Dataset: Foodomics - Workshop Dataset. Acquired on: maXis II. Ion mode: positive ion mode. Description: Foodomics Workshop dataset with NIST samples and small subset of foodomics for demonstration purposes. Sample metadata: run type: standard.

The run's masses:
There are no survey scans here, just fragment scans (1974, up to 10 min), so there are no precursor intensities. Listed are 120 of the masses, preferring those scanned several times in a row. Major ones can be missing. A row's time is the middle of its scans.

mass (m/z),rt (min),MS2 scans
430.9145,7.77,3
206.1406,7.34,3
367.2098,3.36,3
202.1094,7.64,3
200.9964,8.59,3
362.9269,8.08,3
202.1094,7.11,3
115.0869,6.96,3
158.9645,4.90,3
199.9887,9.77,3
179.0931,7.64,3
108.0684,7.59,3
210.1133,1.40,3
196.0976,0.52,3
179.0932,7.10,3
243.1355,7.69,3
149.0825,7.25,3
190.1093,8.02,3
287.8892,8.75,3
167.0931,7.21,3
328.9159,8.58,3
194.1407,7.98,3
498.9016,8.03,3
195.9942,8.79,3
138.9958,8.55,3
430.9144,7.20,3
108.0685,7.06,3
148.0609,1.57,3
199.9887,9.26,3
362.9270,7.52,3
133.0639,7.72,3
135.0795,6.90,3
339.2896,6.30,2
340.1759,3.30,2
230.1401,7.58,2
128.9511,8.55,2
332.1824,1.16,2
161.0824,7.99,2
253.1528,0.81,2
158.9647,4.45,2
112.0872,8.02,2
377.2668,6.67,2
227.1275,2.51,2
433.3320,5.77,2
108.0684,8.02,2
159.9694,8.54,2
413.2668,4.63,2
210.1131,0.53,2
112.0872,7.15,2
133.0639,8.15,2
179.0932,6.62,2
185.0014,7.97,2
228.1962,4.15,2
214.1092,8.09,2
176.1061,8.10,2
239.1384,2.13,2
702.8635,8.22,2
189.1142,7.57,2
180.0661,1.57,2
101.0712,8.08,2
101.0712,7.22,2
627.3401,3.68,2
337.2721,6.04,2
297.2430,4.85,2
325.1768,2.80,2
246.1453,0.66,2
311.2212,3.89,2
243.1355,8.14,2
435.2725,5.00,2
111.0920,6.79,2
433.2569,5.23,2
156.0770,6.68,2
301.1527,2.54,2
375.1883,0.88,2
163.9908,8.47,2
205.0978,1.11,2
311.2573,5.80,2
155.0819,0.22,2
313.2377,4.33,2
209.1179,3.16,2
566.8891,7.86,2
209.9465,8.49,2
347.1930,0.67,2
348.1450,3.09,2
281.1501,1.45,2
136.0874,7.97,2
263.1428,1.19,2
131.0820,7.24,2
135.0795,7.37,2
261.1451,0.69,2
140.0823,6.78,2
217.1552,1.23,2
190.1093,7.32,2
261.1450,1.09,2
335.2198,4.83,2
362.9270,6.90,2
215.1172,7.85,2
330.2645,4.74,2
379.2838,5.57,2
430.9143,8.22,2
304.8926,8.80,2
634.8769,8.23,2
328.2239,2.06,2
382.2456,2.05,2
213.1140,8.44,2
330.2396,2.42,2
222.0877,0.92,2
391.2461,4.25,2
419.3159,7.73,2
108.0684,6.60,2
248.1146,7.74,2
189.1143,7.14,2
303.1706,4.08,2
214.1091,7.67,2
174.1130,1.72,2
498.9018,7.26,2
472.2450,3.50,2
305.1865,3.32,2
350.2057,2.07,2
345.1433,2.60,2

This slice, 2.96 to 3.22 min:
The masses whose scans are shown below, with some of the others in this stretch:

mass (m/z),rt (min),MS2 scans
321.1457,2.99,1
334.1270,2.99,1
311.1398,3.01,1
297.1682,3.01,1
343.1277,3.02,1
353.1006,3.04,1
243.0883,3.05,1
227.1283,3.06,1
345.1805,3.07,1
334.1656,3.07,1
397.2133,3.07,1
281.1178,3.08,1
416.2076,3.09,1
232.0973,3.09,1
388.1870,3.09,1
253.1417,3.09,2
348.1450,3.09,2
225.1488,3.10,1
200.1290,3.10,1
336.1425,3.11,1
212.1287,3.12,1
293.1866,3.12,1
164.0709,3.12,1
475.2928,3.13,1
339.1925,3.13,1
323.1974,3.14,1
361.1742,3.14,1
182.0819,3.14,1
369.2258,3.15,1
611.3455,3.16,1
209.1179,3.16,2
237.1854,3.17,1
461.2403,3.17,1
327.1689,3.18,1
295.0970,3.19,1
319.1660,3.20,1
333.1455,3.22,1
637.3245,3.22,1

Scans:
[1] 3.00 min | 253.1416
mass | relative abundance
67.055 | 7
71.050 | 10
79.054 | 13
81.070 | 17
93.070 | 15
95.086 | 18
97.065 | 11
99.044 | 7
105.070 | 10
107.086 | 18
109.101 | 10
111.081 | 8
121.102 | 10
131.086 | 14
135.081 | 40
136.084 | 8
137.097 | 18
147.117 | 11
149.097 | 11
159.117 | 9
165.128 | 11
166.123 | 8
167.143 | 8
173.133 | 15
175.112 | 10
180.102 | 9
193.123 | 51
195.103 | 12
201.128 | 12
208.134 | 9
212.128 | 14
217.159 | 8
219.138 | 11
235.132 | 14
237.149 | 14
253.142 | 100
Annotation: Best ion formula, uncertain: C12H22NaO4+.
Peaks: 253.142 C12H22NaO4+ precursor; 193.123 C12H17O2+; 175.112 C12H15O+; 167.143 C11H19O+ (CH3NaO3 lost); 165.128 C11H17O+; 159.117 C12H15+; 149.097 C10H13O+; 147.117 C11H15+; 137.097 C9H13O+; 135.081 C9H11O+; 131.086 C10H11+; 121.102 C9H13+; 111.081 C7H11O+; 109.101 C8H13+; 107.086 C8H11+; 105.070 C8H9+; 99.044 C5H7O2+; 97.065 C6H9O+; 95.086 C7H11+; 93.070 C7H9+; 81.070 C6H9+; 79.054 C6H7+; 71.050 C4H7O+; 67.055 C5H7+

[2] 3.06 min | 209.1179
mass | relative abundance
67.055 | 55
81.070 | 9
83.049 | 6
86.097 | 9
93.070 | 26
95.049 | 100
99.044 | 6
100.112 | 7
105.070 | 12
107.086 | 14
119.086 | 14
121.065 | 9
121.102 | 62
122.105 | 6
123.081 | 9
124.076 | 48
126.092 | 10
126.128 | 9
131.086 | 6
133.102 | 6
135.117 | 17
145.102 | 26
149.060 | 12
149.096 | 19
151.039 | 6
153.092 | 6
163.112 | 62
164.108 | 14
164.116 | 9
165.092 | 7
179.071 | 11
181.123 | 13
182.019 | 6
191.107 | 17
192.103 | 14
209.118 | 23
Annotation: The ion is C12H17O3+.
Peaks: 209.118 C12H17O3+ precursor; 191.107 C12H15O2+ (H2O lost); 181.123 C11H17O2+ (CO lost); 179.071 C10H11O3+ (C2H6 lost); 165.092 C10H13O2+ (C2H4O lost); 163.112 C11H15O+ (CH2O2 lost); 153.092 C9H13O2+ (C3H4O lost); 151.039 C8H7O3+ (C4H10 lost); 149.096 C10H13O+ (C2H4O2 lost); 149.060 C9H9O2+ (C3H8O lost); 145.102 C11H13+ (CH2O2 + H2O lost); 135.117 C10H15+ (C2H2O3 lost); 133.102 C10H13+ (C2H4O3 lost); 131.086 C10H11+ (C2H6O3 lost); 123.081 C8H11O+ (C4H6O2 lost); 121.102 C9H13+ (C3H4O3 lost); 121.065 C8H9O+ (C4H8O2 lost); 119.086 C9H11+ (C3H6O3 lost); 107.086 C8H11+; 105.070 C8H9+; 99.044 C5H7O2+; 95.049 C6H7O+; 93.070 C7H9+; 83.049 C5H7O+; 81.070 C6H9+; 67.055 C5H7+

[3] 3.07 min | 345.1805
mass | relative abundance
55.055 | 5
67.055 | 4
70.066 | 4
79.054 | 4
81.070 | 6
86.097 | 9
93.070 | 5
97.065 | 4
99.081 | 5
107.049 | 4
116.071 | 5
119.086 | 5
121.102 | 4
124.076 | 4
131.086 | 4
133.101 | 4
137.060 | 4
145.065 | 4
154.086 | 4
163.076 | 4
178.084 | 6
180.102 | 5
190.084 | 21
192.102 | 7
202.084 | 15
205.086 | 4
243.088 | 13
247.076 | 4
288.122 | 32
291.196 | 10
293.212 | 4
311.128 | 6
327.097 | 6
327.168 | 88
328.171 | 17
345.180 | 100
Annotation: Small ions: 119.086 C9H11+, 116.071 C5H10NO2+, 99.081 C6H11O+, 93.070 C7H9+, 86.097 C5H12N+, 81.070 C6H9+, 55.055 C4H7+. No formula scored well. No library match.

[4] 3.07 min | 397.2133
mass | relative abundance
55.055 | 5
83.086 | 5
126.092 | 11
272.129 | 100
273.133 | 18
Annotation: Best ion formula, uncertain: C23H29N2O4+.
Peaks: 272.129 C16H18NO3+; 126.092 C7H12NO+; 83.086 C6H11+; 55.055 C4H7+

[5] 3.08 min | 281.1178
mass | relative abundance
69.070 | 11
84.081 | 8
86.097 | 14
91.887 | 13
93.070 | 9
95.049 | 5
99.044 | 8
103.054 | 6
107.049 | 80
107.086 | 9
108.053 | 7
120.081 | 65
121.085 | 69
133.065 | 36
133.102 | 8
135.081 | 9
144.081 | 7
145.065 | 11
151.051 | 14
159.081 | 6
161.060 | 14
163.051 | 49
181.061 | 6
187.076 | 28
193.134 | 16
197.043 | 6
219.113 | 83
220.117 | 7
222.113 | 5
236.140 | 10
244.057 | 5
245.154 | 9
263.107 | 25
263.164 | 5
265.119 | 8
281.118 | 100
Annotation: Precursor loses H2O to 263.107. Small ions: 144.081 C10H10N+, 135.081 C9H11O+, 133.102 C10H13+, 120.081 C8H10N+, 107.086 C8H11+, 107.049 C7H7O+, 103.054 C8H7+, 99.044 C5H7O2+, 95.049 C6H7O+, 93.070 C7H9+, 86.097 C5H12N+, 84.081 C5H10N+, 69.070 C5H9+. No formula scored well. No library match.

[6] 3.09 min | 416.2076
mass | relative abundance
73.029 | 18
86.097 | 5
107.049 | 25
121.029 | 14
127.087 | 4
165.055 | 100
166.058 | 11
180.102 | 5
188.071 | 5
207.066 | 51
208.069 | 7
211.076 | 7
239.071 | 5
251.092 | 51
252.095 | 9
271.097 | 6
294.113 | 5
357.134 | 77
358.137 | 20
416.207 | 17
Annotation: Best ion formula, uncertain: C23H30NO6+.
Peaks: 416.207 C23H30NO6+ precursor; 357.134 C20H21O6+ (C3H9N lost); 271.097 C16H15O4+; 251.092 C13H15O5+; 239.071 C15H11O3+; 211.076 C14H11O2+; 207.066 C11H11O4+; 188.071 C11H10NO2+; 180.102 C10H14NO2+; 165.055 C9H9O3+; 121.029 C7H5O2+; 107.049 C7H7O+; 86.097 C5H12N+; 73.029 C3H5O2+

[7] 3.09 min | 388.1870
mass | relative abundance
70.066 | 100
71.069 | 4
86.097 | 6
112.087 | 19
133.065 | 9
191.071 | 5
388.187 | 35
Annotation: Ranked ion formulas (unconfirmed): C20H26N3O5+ 0.53. The first would be C20H25N3O5 as [M+H]+. Under C20H26N3O5+: assigned product ions: 191.071 C11H11O3+, 133.065 C9H9O+, 112.087 C5H10N3+, 86.097 C5H12N+, 70.066 C4H8N+. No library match.

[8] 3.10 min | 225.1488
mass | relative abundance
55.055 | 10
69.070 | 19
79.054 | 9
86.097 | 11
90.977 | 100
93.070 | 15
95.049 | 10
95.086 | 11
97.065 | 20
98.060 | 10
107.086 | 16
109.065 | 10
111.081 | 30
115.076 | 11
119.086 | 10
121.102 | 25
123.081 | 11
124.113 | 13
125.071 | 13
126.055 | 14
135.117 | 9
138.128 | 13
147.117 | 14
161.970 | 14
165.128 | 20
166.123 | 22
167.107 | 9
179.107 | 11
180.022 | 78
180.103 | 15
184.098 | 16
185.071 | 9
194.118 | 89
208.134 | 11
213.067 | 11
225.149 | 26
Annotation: Precursor loses C2H6O to 179.107, C2H4O2 to 165.128. Small ions: 166.123 C10H16NO+, 165.128 C11H17O+, 147.117 C11H15+, 135.117 C10H15+, 123.081 C8H11O+, 121.102 C9H13+, 119.086 C9H11+, 115.076 C6H11O2+, 111.081 C7H11O+, 109.065 C7H9O+, 107.086 C8H11+, 97.065 C6H9O+, 95.086 C7H11+, 95.049 C6H7O+, 93.070 C7H9+, 86.097 C5H12N+, 79.054 C6H7+, 69.070 C5H9+, 55.055 C4H7+. No formula scored well. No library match.

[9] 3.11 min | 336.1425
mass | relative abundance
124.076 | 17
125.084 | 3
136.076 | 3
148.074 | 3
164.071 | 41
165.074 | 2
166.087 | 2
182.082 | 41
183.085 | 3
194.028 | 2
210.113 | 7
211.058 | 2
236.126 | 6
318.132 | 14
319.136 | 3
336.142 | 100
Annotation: Likely formula C15H23NO6 ([M+Na]+, ion C15H23NNaO6+).
Peaks: 336.142 C15H23NNaO6+ precursor; 318.132 C15H21NNaO5+ (H2O lost); 236.126 C11H19NNaO3+; 211.058 C8H12NaO5+; 210.113 C11H16NO3+; 182.082 C9H12NO3+; 166.087 C9H12NO2+; 164.071 C9H10NO2+; 148.074 C7H11NNaO+; 136.076 C8H10NO+; 124.076 C7H10NO+

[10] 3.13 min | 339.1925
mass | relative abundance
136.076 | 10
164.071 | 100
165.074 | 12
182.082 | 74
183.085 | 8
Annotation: Ranked ion formulas (unconfirmed): C17H27N2O5+ 0.68. Under C17H27N2O5+: peaks explained: 182.082 C9H12NO3+, 164.071 C9H10NO2+, 136.076 C8H10NO+. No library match.

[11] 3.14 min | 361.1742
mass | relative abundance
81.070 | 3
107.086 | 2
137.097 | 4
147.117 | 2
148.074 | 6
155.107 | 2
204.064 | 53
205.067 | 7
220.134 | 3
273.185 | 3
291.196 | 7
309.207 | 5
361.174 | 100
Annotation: The ion is C17H26N2NaO5+. This ion alone may not settle the call.
Peaks: 361.174 C17H26N2NaO5+ precursor; 220.134 C13H18NO2+; 204.064 C9H11NNaO3+; 155.107 C9H15O2+; 148.074 C7H11NNaO+; 147.117 C11H15+; 137.097 C9H13O+; 107.086 C8H11+; 81.070 C6H9+

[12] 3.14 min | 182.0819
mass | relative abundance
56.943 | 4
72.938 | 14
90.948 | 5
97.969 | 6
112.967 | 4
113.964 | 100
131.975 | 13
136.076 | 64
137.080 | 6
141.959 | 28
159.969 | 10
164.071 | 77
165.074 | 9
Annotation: Best ion formula, uncertain: C9H12NO3+. Some main peaks are unassigned, so the spectrum may be mixed.

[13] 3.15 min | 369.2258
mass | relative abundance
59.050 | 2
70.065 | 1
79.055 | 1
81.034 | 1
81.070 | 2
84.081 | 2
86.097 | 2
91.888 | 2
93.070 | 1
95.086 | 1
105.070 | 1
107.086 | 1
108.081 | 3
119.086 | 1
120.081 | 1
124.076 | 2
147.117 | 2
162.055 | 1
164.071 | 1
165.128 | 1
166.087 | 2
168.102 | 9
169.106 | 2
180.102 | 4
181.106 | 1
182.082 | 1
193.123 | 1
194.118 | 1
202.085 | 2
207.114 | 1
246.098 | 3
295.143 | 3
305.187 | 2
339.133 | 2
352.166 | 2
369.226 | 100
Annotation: Small ions: 165.128 C11H17O+, 147.117 C11H15+, 124.076 C7H10NO+, 120.081 C8H10N+, 119.086 C9H11+, 108.081 C7H10N+, 107.086 C8H11+, 105.070 C8H9+, 95.086 C7H11+, 93.070 C7H9+, 86.097 C5H12N+, 84.081 C5H10N+, 81.070 C6H9+, 81.034 C5H5O+, 79.055 C6H7+, 70.065 C4H8N+, 59.050 C3H7O+. No formula scored well. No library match.

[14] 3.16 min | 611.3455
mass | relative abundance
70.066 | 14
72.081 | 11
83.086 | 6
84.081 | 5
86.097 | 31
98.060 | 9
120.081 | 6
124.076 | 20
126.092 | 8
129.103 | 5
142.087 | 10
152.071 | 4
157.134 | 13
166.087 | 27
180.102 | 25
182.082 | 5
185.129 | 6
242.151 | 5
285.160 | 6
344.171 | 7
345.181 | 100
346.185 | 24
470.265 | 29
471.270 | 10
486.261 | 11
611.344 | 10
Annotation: Likely formula C33H46N4O7 ([M+H]+, ion C33H47N4O7+).
Peaks: 611.344 C33H47N4O7+ precursor; 486.261 C26H36N3O6+; 470.265 C26H36N3O5+; 345.181 C19H25N2O4+; 344.171 C16H26NO7+; 285.160 C17H21N2O2+; 242.151 C11H20N3O3+; 185.129 C9H17N2O2+; 182.082 C9H12NO3+; 180.102 C10H14NO2+; 166.087 C9H12NO2+; 157.134 C8H17N2O+; 152.071 C8H10NO2+; 142.087 C7H12NO2+; 129.103 C6H13N2O+; 126.092 C7H12NO+; 124.076 C7H10NO+; 120.081 C8H10N+; 98.060 C5H8NO+; 86.097 C5H12N+; 84.081 C5H10N+; 83.086 C6H11+; 72.081 C4H10N+; 70.066 C4H8N+

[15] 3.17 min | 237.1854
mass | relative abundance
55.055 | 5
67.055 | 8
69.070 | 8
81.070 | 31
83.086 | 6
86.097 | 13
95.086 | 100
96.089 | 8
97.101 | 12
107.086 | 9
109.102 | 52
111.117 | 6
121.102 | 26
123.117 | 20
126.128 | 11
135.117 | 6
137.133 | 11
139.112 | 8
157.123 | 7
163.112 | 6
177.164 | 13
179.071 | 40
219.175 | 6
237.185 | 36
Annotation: Precursor loses C2H4O2 to 177.164. Small ions: 163.112 C11H15O+, 157.123 C9H17O2+, 139.112 C9H15O+, 137.133 C10H17+, 135.117 C10H15+, 123.117 C9H15+, 121.102 C9H13+, 111.117 C8H15+, 109.102 C8H13+, 107.086 C8H11+, 97.101 C7H13+, 95.086 C7H11+, 86.097 C5H12N+, 83.086 C6H11+, 81.070 C6H9+, 69.070 C5H9+, 67.055 C5H7+. No formula scored well. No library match.

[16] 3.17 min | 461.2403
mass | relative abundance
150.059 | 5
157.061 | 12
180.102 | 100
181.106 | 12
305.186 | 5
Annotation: Small ions: 157.061 C6H9N2O3+. Ranked ion formulas (unconfirmed): C23H33N4O6+ 0.30. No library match.

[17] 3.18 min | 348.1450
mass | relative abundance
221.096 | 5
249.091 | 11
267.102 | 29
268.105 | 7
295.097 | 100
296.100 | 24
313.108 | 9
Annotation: Likely formula C18H18O6 ([M+NH4]+, ion C18H22NO6+).
Peaks: 313.108 C18H17O5+ (H2O + NH3 lost); 295.097 C18H15O4+ (2 H2O + NH3 lost); 267.102 C17H15O3+; 249.091 C17H13O2+; 221.096 C16H13O+
Chance of each structure for C18H18O6 [M+NH4]+: O=C(O)CCc1ccc(O)c(-c2cc(CCC(=O)O)ccc2O)c1, p=0.21; 2,2-bis(3-hydroxyphenyl)hexanedioic acid, O=C(O)CCCC(C(=O)O)(c1cccc(O)c1)c1cccc(O)c1, p=0.05; not listed, p=0.74

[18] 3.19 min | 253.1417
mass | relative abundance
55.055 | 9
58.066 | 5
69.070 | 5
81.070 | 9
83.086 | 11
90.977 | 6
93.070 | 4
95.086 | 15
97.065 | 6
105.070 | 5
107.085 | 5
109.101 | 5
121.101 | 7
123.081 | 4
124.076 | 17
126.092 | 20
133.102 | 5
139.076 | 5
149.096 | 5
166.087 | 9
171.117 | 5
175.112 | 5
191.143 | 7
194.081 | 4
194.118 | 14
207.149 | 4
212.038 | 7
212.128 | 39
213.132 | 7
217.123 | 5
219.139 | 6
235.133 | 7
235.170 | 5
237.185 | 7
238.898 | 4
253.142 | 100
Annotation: Best ion formula, uncertain: C12H22NaO4+. The call may need more than this one scan.

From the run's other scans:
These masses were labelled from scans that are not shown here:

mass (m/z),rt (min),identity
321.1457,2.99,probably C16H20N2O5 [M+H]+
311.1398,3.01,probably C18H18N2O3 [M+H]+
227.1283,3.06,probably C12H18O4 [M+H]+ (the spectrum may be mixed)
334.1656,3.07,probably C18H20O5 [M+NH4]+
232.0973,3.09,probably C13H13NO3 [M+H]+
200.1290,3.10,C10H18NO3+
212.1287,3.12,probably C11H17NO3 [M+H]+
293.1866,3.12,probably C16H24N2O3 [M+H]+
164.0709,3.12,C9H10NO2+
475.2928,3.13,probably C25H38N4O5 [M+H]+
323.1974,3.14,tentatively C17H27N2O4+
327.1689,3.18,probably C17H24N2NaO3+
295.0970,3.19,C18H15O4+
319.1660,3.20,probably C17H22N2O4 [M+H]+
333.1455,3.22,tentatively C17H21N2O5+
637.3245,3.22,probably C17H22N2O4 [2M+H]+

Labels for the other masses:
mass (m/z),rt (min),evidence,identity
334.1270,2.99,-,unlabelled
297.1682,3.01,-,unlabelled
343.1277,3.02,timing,probably [M+Na]+ of the molecule that gives 321.1457 (C16H20N2O5)
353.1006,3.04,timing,probably [M+Na]+ of the molecule that gives 348.1450 (C18H18O6)
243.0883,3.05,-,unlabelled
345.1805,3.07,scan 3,unlabelled
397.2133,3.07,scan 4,tentatively C23H29N2O4+
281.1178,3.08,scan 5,unlabelled
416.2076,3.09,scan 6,tentatively C23H30NO6+
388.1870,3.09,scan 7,unlabelled
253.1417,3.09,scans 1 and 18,tentatively C12H22NaO4+
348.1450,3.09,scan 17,probably C18H18O6 [M+NH4]+
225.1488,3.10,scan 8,unlabelled
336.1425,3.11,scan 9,probably C15H23NO6 [M+Na]+
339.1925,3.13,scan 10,unlabelled
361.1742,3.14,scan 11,probably C17H26N2NaO5+
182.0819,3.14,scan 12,tentatively C9H12NO3+ (the spectrum may be mixed)
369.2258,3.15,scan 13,unlabelled
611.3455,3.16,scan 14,probably C33H46N4O7 [M+H]+
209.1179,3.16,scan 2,C12H17O3+
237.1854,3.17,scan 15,unlabelled
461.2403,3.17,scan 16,unlabelled

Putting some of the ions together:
- At 2.99 min, 2 masses probably come from one molecule, C16H20N2O5: 321.1457 [M+H]+ and 343.1277 [M+Na]+.
- At 3.09 min, 2 masses probably come from one molecule, C18H18O6: 348.1450 [M+NH4]+ and 353.1006 [M+Na]+.